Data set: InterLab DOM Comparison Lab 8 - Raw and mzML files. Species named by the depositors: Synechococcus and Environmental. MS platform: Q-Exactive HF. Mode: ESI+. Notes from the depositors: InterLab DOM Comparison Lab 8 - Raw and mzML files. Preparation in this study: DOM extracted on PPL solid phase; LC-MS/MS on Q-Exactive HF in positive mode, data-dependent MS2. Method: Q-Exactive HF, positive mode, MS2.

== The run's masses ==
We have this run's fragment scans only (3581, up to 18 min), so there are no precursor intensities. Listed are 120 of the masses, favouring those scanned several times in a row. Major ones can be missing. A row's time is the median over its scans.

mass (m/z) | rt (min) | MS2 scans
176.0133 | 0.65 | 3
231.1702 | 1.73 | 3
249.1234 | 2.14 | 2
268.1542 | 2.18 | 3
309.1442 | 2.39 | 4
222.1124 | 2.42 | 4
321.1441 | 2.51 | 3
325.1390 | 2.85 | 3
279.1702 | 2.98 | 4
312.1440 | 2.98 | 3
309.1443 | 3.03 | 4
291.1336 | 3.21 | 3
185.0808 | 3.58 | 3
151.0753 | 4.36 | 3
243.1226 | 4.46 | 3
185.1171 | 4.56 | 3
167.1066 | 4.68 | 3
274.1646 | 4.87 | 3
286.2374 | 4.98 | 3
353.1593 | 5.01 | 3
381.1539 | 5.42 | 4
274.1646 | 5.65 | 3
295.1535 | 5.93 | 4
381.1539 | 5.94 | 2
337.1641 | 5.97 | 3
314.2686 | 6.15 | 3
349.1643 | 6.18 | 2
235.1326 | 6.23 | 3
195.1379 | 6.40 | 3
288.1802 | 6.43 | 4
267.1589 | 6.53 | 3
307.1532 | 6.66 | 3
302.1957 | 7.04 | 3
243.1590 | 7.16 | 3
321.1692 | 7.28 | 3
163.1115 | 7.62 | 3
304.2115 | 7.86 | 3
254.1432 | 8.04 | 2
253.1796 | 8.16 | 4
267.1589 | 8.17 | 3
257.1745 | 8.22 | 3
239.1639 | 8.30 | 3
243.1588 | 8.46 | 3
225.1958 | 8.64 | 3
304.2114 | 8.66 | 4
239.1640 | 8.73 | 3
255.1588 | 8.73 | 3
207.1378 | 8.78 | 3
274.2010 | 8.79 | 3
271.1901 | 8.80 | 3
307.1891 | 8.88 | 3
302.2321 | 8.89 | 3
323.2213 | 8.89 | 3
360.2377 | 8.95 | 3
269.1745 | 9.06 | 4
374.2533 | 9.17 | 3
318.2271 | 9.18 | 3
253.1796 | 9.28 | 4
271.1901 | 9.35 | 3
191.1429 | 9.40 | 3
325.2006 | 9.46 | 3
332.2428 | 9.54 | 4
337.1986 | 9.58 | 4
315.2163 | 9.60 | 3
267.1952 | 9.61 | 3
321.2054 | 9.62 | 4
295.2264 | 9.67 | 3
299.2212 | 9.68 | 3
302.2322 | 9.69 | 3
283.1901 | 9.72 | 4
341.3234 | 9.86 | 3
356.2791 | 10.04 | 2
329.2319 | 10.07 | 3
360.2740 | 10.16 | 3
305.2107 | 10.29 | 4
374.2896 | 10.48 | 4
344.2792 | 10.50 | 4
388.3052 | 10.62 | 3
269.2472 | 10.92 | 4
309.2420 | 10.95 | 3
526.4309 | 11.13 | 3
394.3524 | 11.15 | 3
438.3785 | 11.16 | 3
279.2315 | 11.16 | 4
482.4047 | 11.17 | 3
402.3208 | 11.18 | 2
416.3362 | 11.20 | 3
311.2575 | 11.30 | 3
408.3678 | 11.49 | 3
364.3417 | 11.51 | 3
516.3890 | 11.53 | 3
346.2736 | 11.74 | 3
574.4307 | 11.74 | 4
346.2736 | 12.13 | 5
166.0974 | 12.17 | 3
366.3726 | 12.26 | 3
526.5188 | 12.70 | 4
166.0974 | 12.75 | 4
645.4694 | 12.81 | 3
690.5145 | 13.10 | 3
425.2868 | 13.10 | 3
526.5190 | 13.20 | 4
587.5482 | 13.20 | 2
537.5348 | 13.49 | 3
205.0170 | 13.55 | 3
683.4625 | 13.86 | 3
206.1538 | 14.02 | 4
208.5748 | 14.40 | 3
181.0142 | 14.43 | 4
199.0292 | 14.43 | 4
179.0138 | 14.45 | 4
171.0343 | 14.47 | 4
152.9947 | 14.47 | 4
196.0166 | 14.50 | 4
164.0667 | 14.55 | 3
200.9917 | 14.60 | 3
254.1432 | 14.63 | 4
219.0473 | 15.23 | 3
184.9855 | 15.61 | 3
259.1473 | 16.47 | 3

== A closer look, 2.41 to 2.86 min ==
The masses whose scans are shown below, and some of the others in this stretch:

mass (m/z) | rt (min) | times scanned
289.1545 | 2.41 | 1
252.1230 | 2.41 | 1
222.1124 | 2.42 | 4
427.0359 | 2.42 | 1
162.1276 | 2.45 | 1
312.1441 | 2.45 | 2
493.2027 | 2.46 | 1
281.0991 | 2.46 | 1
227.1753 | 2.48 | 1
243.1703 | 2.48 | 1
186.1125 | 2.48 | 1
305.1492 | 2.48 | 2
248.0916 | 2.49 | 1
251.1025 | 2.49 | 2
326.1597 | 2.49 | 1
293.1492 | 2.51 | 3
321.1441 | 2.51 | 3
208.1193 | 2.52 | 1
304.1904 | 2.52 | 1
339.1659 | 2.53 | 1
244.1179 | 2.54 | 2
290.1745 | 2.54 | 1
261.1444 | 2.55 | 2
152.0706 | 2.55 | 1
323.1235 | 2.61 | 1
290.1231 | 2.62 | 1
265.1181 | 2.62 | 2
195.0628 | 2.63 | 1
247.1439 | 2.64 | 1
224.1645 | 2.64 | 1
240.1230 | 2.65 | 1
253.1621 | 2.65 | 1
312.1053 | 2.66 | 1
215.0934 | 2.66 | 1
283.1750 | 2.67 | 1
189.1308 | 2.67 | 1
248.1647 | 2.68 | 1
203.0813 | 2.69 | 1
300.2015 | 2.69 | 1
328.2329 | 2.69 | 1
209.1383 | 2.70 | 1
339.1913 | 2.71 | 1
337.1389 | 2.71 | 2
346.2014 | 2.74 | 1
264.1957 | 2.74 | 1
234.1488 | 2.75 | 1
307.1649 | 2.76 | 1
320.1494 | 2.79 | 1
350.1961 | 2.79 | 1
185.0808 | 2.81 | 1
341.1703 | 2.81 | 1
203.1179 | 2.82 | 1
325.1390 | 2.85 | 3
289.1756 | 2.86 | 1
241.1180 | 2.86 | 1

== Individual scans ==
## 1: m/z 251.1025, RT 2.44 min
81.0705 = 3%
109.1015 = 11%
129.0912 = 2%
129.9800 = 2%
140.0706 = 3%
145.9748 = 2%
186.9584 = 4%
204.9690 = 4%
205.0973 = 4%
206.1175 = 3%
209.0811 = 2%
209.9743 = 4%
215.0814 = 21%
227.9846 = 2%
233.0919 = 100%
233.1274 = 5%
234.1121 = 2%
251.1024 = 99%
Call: Composition C12H15N2O4+; not identified further. (p = 0.94).
Peaks: m/z 251.1024 precursor; m/z 233.0919 C12H13N2O3+ (H2O lost); m/z 215.0814 C12H11N2O2+ (2 H2O lost); m/z 109.1015 C8H13+

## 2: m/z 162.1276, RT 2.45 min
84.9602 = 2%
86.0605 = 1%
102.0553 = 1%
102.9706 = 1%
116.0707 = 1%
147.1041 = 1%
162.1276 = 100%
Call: Ion formula probably C11H16N+.

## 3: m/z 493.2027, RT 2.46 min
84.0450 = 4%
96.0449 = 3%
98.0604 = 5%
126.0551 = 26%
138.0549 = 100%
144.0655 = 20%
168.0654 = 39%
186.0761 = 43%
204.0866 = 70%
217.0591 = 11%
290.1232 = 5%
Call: C20H33N2O12+; most likely C20H32N2O12 as [M+H]+. No structure assigned. (p = 0.93).
Peaks: m/z 290.1232 C12H20NO7+; m/z 217.0591 C8H11NO6+•; m/z 204.0866 C8H14NO5+; m/z 186.0761 C8H12NO4+; m/z 168.0654 C8H10NO3+; m/z 144.0655 C6H10NO3+; m/z 138.0549 C7H8NO2+; m/z 126.0551 C6H8NO2+; m/z 98.0604 C5H8NO+

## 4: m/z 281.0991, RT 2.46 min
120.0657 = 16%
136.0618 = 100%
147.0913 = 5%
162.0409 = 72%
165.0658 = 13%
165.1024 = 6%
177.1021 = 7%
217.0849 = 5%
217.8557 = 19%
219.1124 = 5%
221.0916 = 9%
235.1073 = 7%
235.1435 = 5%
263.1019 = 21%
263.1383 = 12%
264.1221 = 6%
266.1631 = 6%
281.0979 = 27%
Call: Ion formula probably C10H13N6O4+. (p = 0.60).
Peaks: m/z 281.0979 precursor; m/z 165.0658 C8H9N2O2+; m/z 162.0409 C6H4N5O+; m/z 136.0618 C5H6N5+; m/z 120.0657 C4H10NO3+
Ranked candidates for C10H12N6O4 [M+H]+: 3-hydroxy-2-(7H-purin-6-ylcarbamoylamino)butanoic acid, CC(O)C(NC(=O)Nc1ncnc2nc[nH]c12)C(=O)O (11%); CC(O)C(NC(=O)Nc1ncnc2[nH]ncc12)C(=O)O (7%); 5-(6-aminopurin-9-yl)-3,4-dihydroxyoxolane-2-carboxamide, NC(=O)C1OC(n2cnc3c(N)ncnc32)C(O)C1O (4%); not listed (78%)

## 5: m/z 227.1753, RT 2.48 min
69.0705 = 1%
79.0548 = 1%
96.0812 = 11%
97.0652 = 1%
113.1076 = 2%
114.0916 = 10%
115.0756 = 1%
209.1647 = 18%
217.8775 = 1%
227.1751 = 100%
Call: Composition C12H23N2O2+; not identified further. (p = 0.99).
Peaks: m/z 227.1751 precursor; m/z 209.1647 C12H21N2O+ (H2O lost); m/z 114.0916 C6H12NO+; m/z 113.1076 C6H13N2+; m/z 96.0812 C6H10N+; m/z 69.0705 C5H9+

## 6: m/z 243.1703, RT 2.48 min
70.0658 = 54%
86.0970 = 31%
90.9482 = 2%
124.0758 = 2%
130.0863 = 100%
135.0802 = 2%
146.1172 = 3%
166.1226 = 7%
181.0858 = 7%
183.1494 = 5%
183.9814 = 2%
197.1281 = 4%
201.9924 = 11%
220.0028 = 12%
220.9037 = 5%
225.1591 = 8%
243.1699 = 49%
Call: C12H23N2O3+; most likely C12H22N2O3 as [M+H]+. No structure assigned. (p = 0.94).
Peaks: m/z 243.1699 precursor; m/z 197.1281 C10H17N2O2+ (C2H6O lost); m/z 183.1494 C10H19N2O+ (C2H4O2 lost); m/z 166.1226 C10H16NO+ (C2H7NO2 lost); m/z 130.0863 C6H12NO2+; m/z 86.0970 C5H12N+; m/z 70.0658 C4H8N+

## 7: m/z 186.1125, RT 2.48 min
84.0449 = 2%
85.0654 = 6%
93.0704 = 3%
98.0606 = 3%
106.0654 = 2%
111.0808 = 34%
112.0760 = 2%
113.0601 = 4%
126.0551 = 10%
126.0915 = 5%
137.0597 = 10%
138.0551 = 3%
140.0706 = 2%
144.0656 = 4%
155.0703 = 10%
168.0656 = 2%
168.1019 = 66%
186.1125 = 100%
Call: Composition C9H16NO3+; not identified further. (p = 1.00).
Peaks: m/z 186.1125 precursor; m/z 168.1019 C9H14NO2+ (H2O lost); m/z 155.0703 C8H11O3+ (CH5N lost); m/z 144.0656 C6H10NO3+ (C3H6 lost); m/z 138.0551 C7H8NO2+; m/z 137.0597 C8H9O2+; m/z 126.0915 C7H12NO+ (C2H4O2 lost); m/z 126.0551 C6H8NO2+ (C3H8O lost); m/z 113.0601 C6H9O2+ (C3H7NO lost); m/z 111.0808 C7H11O+ (C2H5NO2 lost); m/z 98.0606 C5H8NO+ (C4H8O2 lost); m/z 93.0704 C7H9+ (C2H7NO3 lost); m/z 85.0654 C5H9O+

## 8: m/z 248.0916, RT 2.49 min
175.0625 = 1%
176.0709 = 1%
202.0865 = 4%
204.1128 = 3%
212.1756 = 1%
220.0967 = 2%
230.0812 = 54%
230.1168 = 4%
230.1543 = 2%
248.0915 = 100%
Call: Composition C13H14NO4+; not identified further. (p = 1.00).
Peaks: m/z 248.0915 precursor; m/z 230.0812 C13H12NO3+ (H2O lost); m/z 202.0865 C12H12NO2+ (CH2O2 lost)

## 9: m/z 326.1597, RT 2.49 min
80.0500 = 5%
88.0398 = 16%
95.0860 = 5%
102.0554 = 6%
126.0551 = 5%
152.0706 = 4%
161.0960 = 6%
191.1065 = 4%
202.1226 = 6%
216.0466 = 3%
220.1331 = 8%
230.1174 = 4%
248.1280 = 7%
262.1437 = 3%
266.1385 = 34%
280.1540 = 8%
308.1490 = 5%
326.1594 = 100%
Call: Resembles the [M+H]+ spectrum of 3-Pyrrolidineacetic acid, 2-carboxy-4-[(1Z,3E,5R)-5-carboxy-1-methyl-1,3-hexadien-1-yl]-, (2S,3S,4S)- (CC(=CC=CC(C)C(=O)O)C1CNC(C(=O)O)C1CC(=O)O, m/z 312.1442); the precursor differs by +CH2. Formula C16H23NO6, [M+H]+. Likely change: one more CH2 (methylated form or homolog). The link is tentative.
Peaks: m/z 326.1594 precursor; m/z 308.1490 C16H22NO5+ (H2O lost); m/z 280.1540 C15H22NO4+ (CH2O2 lost); m/z 266.1385 C14H20NO4+ (C2H4O2 lost); m/z 262.1437 C15H20NO3+ (CH2O2 + H2O lost); m/z 248.1280 C14H18NO3+ (C2H6O3 lost); m/z 230.1174 C14H16NO2+; m/z 220.1331 C13H18NO2+; m/z 202.1226 C13H16NO+; m/z 191.1065 C12H15O2+; m/z 161.0960 C11H13O+; m/z 152.0706 C8H10NO2+; m/z 126.0551 C6H8NO2+; m/z 102.0554 C4H8NO2+; m/z 95.0860 C7H11+; m/z 88.0398 C3H6NO2+; m/z 80.0500 C5H6N+

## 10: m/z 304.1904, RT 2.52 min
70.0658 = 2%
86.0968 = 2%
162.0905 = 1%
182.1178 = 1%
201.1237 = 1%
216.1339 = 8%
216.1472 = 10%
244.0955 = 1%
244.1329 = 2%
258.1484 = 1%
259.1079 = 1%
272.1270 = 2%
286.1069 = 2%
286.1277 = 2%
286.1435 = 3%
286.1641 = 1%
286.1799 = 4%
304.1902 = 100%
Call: Ion formula probably C18H26NO3+.

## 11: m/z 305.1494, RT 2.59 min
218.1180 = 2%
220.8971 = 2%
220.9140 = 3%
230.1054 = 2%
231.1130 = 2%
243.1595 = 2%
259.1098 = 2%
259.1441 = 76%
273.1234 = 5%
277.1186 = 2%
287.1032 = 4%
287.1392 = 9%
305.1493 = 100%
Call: Composition C16H21N2O4+; not identified further. (p = 1.00).
Peaks: m/z 305.1493 precursor; m/z 287.1392 C16H19N2O3+ (H2O lost); m/z 273.1234 C15H17N2O3+ (CH4O lost); m/z 259.1441 C15H19N2O2+ (CH2O2 lost)

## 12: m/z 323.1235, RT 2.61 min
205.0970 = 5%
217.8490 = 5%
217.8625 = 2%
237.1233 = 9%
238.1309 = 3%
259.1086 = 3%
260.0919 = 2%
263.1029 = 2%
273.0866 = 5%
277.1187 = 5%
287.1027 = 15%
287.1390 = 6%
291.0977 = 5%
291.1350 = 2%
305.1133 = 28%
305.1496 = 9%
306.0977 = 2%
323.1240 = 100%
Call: C15H19N2O6+; most likely C15H18N2O6 as [M+H]+. No structure assigned. (p = 0.84).
Peaks: m/z 323.1240 precursor; m/z 306.0977 C15H16NO6+ (NH3 lost); m/z 305.1133 C15H17N2O5+ (H2O lost); m/z 291.0977 C14H15N2O5+ (CH4O lost); m/z 287.1027 C15H15N2O4+ (2 H2O lost); m/z 277.1187 C14H17N2O4+ (CH2O2 lost); m/z 273.0866 C14H13N2O4+; m/z 263.1029 C13H15N2O4+ (C2H4O2 lost); m/z 260.0919 C14H14NO4+ (CH5NO2 lost); m/z 259.1086 C14H15N2O3+ (CH2O2 + H2O lost); m/z 238.1309 C12H18N2O3+•; m/z 237.1233 C12H17N2O3+ (C3H2O3 lost); m/z 205.0970 C11H13N2O2+

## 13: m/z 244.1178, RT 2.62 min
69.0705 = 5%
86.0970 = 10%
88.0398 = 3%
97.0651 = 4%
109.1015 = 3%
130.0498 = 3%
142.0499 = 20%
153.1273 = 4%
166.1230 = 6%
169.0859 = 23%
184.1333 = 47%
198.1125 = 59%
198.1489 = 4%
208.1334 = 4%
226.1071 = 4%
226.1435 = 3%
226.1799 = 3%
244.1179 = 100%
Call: Composition C11H18NO5+; not identified further. (p = 1.00). Likely class: Carboxylic acids and derivatives.
Peaks: m/z 244.1179 precursor; m/z 226.1071 C11H16NO4+ (H2O lost); m/z 198.1125 C10H16NO3+ (CH2O2 lost); m/z 169.0859 C9H13O3+ (C2H5NO2 lost); m/z 166.1230 C10H16NO+ (CH2O4 lost); m/z 153.1273 C10H17O+ (CHNO4 lost); m/z 142.0499 C6H8NO3+; m/z 130.0498 C5H8NO3+; m/z 109.1015 C8H13+; m/z 97.0651 C6H9O+; m/z 88.0398 C3H6NO2+; m/z 86.0970 C5H12N+; m/z 69.0705 C5H9+

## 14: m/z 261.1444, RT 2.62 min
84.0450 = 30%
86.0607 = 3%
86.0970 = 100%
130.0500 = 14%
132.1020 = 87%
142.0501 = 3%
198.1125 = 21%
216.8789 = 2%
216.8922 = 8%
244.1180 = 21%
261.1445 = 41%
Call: Neutral formula C11H20N2O5 ([M+H]+); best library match gamma-Glutamylleucine, SMILES CC(C)CC(NC(=O)CCC(N)C(=O)O)C(=O)O. Regioisomers cannot be ruled out by MS2. Class: Carboxylic acids and derivatives.
Peaks: m/z 261.1445 precursor; m/z 244.1180 C11H18NO5+ (NH3 lost); m/z 198.1125 C10H16NO3+ (CH5NO2 lost); m/z 142.0501 C6H8NO3+; m/z 132.1020 C6H14NO2+; m/z 130.0500 C5H8NO3+; m/z 86.0970 C5H12N+; m/z 86.0607 C4H8NO+; m/z 84.0450 C4H6NO+

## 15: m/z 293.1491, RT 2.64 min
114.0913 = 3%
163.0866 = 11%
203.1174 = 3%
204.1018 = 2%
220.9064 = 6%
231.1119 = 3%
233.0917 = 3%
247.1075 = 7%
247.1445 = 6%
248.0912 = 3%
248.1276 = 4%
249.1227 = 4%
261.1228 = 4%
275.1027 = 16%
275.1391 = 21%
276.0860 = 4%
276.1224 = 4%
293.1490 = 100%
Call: Composition C15H21N2O4+; not identified further. (p = 0.96).
Peaks: m/z 293.1490 precursor; m/z 275.1391 C15H19N2O3+ (H2O lost); m/z 248.1276 C14H18NO3+ (CH3NO lost); m/z 248.0912 C13H14NO4+ (C2H7N lost); m/z 247.1445 C14H19N2O2+ (CH2O2 lost); m/z 247.1075 C13H15N2O3+ (C2H6O lost); m/z 233.0917 C12H13N2O3+ (C3H8O lost); m/z 204.1018 C12H14NO2+ (C3H7NO2 lost); m/z 203.1174 C12H15N2O+ (C3H6O3 lost); m/z 163.0866 C9H11N2O+; m/z 114.0913 C6H12NO+

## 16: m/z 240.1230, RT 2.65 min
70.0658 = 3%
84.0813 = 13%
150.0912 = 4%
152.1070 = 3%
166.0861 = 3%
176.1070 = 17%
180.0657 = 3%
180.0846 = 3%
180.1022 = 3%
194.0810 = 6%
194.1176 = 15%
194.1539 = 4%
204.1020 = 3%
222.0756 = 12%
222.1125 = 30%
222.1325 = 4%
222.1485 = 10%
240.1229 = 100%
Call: C12H18NO4+; most likely C12H17NO4 as [M+H]+. No structure assigned. (p = 0.84).
Peaks: m/z 240.1229 precursor; m/z 222.1125 C12H16NO3+ (H2O lost); m/z 204.1020 C12H14NO2+ (2 H2O lost); m/z 194.1176 C11H16NO2+ (CH2O2 lost); m/z 194.0810 C10H12NO3+ (C2H6O lost); m/z 180.1022 C10H14NO2+ (C2H4O2 lost); m/z 180.0657 C9H10NO3+ (C3H8O lost); m/z 176.1070 C11H14NO+ (CH2O2 + H2O lost); m/z 166.0861 C9H12NO2+ (C3H6O2 lost); m/z 152.1070 C9H14NO+ (C3H4O3 lost); m/z 150.0912 C9H12NO+ (C3H6O3 lost); m/z 84.0813 C5H10N+; m/z 70.0658 C4H8N+

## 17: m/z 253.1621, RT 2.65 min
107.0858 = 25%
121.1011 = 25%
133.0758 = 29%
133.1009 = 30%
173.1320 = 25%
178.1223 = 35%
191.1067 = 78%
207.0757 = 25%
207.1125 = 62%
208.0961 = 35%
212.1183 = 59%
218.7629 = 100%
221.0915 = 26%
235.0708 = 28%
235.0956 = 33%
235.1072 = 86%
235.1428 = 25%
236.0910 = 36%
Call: By mass alone: 121.1011 C9H13+, 107.0858 C8H11+. No formula scored well. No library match.

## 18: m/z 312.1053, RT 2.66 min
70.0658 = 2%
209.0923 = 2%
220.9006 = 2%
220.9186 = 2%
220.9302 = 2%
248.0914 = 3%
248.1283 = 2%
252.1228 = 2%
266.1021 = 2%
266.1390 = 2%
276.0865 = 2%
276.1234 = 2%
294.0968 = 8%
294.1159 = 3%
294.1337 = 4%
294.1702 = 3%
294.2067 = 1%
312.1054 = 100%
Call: Composition C12H19NNaO7+; not identified further. This ion alone may not settle the call.

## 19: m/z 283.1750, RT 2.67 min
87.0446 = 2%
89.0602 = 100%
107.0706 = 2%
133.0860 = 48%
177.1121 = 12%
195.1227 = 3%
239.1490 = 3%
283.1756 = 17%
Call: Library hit: Hexaethylene glycol; C12H26O7; [M+H]+; OCCOCCOCCOCCOCCOCCO. A positional isomer or stereoisomer could give the same spectrum. Belongs to Organooxygen compounds.
Peaks: m/z 283.1756 precursor; m/z 239.1490 C10H23O6+ (C2H4O lost); m/z 195.1227 C8H19O5+ (piece *OCCOCCOCCOCCO); m/z 177.1121 C8H17O4+ (piece *CCOCCOCCOCCO); m/z 133.0860 C6H13O3+ (piece *CCOCCOCCO); m/z 89.0602 C4H9O2+ (piece *CCOCCO); m/z 87.0446 C4H7O2+

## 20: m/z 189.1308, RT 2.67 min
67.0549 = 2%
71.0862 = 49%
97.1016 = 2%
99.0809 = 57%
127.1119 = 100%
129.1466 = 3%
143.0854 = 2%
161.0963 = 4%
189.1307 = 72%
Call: C10H21OS+; most likely C10H21OS as [M]+. No structure assigned. (p = 0.93).
Peaks: m/z 189.1307 precursor; m/z 127.1119 C8H15O+ (C2H6S lost); m/z 99.0809 C6H11O+ (C4H10S lost); m/z 71.0862 C5H11+
Ranked candidates for C10H21OS [M]+: CCCCCC(=O)CC[S+](C)C (in silico) (22%); not listed (78%)

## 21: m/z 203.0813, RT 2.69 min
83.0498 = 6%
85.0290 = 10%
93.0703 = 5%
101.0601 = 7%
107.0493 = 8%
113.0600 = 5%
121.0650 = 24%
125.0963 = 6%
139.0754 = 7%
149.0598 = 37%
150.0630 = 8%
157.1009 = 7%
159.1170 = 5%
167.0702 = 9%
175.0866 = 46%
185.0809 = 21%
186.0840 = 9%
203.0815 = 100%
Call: Ion formula probably C11H11N2O2+. (p = 0.77).
Peaks: m/z 203.0815 precursor; m/z 175.0866 C10H11N2O+ (CO lost); m/z 149.0598 C9H9O2+ (C2H2N2 lost); m/z 121.0650 C8H9O+ (C3H2N2O lost); m/z 107.0493 C7H7O+ (C4H4N2O lost); m/z 93.0703 C7H9+; m/z 85.0290 C4H5O2+; m/z 83.0498 C5H7O+

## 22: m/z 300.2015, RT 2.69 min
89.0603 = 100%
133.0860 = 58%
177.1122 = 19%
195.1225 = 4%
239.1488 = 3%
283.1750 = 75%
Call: Elutes with scan 19, and the two masses fit one molecule, C12H26O7, as [M+H]+ there and [M+NH4]+ here. C12H26O7, seen as [M+NH4]+; assigned to Hexaethylene glycol, OCCOCCOCCOCCOCCOCCO. (p = 0.95). Likely class: Organooxygen compounds.
Peaks: m/z 283.1750 C12H27O7+ (NH3 lost); m/z 133.0860 C6H13O3+ (piece *CCOCCOCCO); m/z 89.0603 C4H9O2+ (piece *CCOCCO)
Ranked candidates for C12H26O7 [M+NH4]+: Hexaethylene glycol, OCCOCCOCCOCCOCCOCCO (95%); not listed (5%)

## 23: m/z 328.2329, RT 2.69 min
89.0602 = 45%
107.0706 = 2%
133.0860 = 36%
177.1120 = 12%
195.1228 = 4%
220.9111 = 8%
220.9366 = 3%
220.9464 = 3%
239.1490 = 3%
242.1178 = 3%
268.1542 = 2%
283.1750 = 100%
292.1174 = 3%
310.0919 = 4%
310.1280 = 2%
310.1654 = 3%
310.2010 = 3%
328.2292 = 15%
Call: Tentatively CCOCCOCCOCCOCCOCCOCCO (C14H30O7, [M+NH4]+). (p = 0.60).
Peaks: m/z 283.1750 C12H27O7+ (C2H7N lost); m/z 177.1120 C8H17O4+; m/z 133.0860 C6H13O3+; m/z 89.0602 C4H9O2+
Ranked candidates for C14H30O7 [M+NH4]+: CCOCCOCCOCCOCCOCCOCCO (60%); not listed (40%)

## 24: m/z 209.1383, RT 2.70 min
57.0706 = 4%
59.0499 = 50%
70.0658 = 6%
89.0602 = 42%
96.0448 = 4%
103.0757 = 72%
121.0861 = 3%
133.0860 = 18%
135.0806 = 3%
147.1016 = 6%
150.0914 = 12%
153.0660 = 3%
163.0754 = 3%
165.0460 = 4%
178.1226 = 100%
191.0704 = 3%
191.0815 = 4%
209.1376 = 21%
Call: Composition C9H21O5+; not identified further. (p = 1.00). Likely class: Organooxygen compounds.
Peaks: m/z 209.1376 precursor; m/z 147.1016 C7H15O3+ (C2H6O2 lost); m/z 133.0860 C6H13O3+ (C3H8O2 lost); m/z 103.0757 C5H11O2+; m/z 89.0602 C4H9O2+; m/z 59.0499 C3H7O+

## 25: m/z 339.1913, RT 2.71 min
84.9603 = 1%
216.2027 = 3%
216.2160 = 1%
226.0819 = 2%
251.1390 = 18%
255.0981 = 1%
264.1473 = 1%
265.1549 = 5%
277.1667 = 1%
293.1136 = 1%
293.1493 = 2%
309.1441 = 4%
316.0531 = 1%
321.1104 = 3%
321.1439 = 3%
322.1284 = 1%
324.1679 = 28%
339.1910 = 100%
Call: Ion formula probably C17H27N2O5+. (p = 0.79).
Peaks: m/z 339.1910 precursor; m/z 324.1679 C16H24N2O5+•; m/z 309.1441 C15H21N2O5+ (C2H6 lost); m/z 293.1493 C15H21N2O4+ (C2H6O lost); m/z 265.1549 C14H21N2O3+ (C3H6O2 lost); m/z 251.1390 C13H19N2O3+ (C4H8O2 lost)

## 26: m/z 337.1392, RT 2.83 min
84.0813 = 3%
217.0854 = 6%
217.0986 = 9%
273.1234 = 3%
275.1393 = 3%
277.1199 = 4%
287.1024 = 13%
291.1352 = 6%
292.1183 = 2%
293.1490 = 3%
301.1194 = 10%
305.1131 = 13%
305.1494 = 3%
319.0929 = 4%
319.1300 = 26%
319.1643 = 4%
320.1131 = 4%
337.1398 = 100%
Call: Composition C16H21N2O6+; not identified further. (p = 0.99).
Peaks: m/z 337.1398 precursor; m/z 320.1131 C16H18NO6+ (NH3 lost); m/z 319.1300 C16H19N2O5+ (H2O lost); m/z 305.1131 C15H17N2O5+ (CH4O lost); m/z 301.1194 C16H17N2O4+ (2 H2O lost); m/z 292.1183 C15H18NO5+ (CH3NO lost); m/z 291.1352 C15H19N2O4+ (CH2O2 lost); m/z 287.1024 C15H15N2O4+; m/z 275.1393 C15H19N2O3+ (CH2O3 lost); m/z 273.1234 C15H17N2O3+ (CH2O2 + H2O lost); m/z 217.0854 C13H13O3+; m/z 84.0813 C5H10N+

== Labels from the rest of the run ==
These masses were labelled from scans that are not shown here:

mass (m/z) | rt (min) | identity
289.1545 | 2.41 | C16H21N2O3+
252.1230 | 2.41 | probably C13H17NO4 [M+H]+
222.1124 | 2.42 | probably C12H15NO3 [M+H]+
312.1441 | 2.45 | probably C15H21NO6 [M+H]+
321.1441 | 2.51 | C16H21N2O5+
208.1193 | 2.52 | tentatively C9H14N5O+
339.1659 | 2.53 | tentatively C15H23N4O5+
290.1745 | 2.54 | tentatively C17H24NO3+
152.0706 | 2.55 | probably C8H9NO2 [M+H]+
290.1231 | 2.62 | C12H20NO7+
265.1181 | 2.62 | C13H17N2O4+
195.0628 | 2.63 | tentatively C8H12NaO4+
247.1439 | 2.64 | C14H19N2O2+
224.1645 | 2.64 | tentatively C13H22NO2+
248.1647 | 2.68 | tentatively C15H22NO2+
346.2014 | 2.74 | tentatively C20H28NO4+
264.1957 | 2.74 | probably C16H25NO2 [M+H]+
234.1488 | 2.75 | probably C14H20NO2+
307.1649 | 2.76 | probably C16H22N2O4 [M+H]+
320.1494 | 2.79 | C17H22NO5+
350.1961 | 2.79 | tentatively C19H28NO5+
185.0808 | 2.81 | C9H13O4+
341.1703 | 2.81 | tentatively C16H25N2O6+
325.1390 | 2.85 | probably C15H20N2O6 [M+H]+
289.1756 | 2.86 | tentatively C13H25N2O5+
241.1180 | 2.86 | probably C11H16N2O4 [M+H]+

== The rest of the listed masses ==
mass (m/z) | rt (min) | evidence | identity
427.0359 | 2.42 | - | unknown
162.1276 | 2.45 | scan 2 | tentatively C11H16N+
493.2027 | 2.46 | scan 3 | probably C20H32N2O12 [M+H]+
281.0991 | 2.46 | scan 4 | tentatively C10H13N6O4+
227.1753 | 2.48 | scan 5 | C12H23N2O2+
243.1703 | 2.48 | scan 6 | probably C12H22N2O3 [M+H]+
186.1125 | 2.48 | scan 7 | C9H16NO3+
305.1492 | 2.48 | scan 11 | C16H21N2O4+
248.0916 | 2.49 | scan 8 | C13H14NO4+
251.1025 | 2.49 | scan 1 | C12H15N2O4+
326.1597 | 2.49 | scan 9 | probably C16H23NO6 [M+H]+
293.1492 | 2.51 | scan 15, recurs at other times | C15H21N2O4+ (perhaps background, or a peak's tail)
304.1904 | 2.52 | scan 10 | tentatively C18H26NO3+
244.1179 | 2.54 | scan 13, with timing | probably [M+H-NH3]+ of the molecule that gives 261.1444 (putatively gamma-Glutamylleucine or an isomer)
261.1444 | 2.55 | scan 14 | putatively gamma-Glutamylleucine or an isomer, C11H20N2O5 [M+H]+
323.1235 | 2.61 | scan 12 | probably C15H18N2O6 [M+H]+
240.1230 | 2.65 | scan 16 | probably C12H17NO4 [M+H]+
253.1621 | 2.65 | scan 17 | unknown
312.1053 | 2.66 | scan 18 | probably C12H19NNaO7+
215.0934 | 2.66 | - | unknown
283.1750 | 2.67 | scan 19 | putatively Hexaethylene glycol, C12H26O7 [M+H]+, usually a lab contaminant
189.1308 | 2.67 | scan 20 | probably C10H21OS [M]+
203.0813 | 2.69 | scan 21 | tentatively C11H11N2O2+
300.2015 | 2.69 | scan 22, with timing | probably [M+NH4]+ of the molecule that gives 283.1750 (putatively Hexaethylene glycol), usually a lab contaminant
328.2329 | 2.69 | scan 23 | tentatively CCOCCOCCOCCOCCOCCOCCO, C14H30O7 [M+NH4]+, usually a lab contaminant
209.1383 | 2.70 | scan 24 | C9H21O5+
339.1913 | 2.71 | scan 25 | tentatively C17H27N2O5+
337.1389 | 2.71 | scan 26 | C16H21N2O6+
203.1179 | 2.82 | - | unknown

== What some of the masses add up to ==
- At 2.55 min, 2 masses probably come from one molecule, putatively gamma-Glutamylleucine or an isomer (C11H20N2O5): 261.1444 [M+H]+ and 244.1179 [M+H-NH3]+.
- At 2.67 min, 2 masses probably come from one molecule, putatively Hexaethylene glycol (C12H26O7), usually a lab contaminant: 283.1750 [M+H]+ and 300.2015 [M+NH4]+.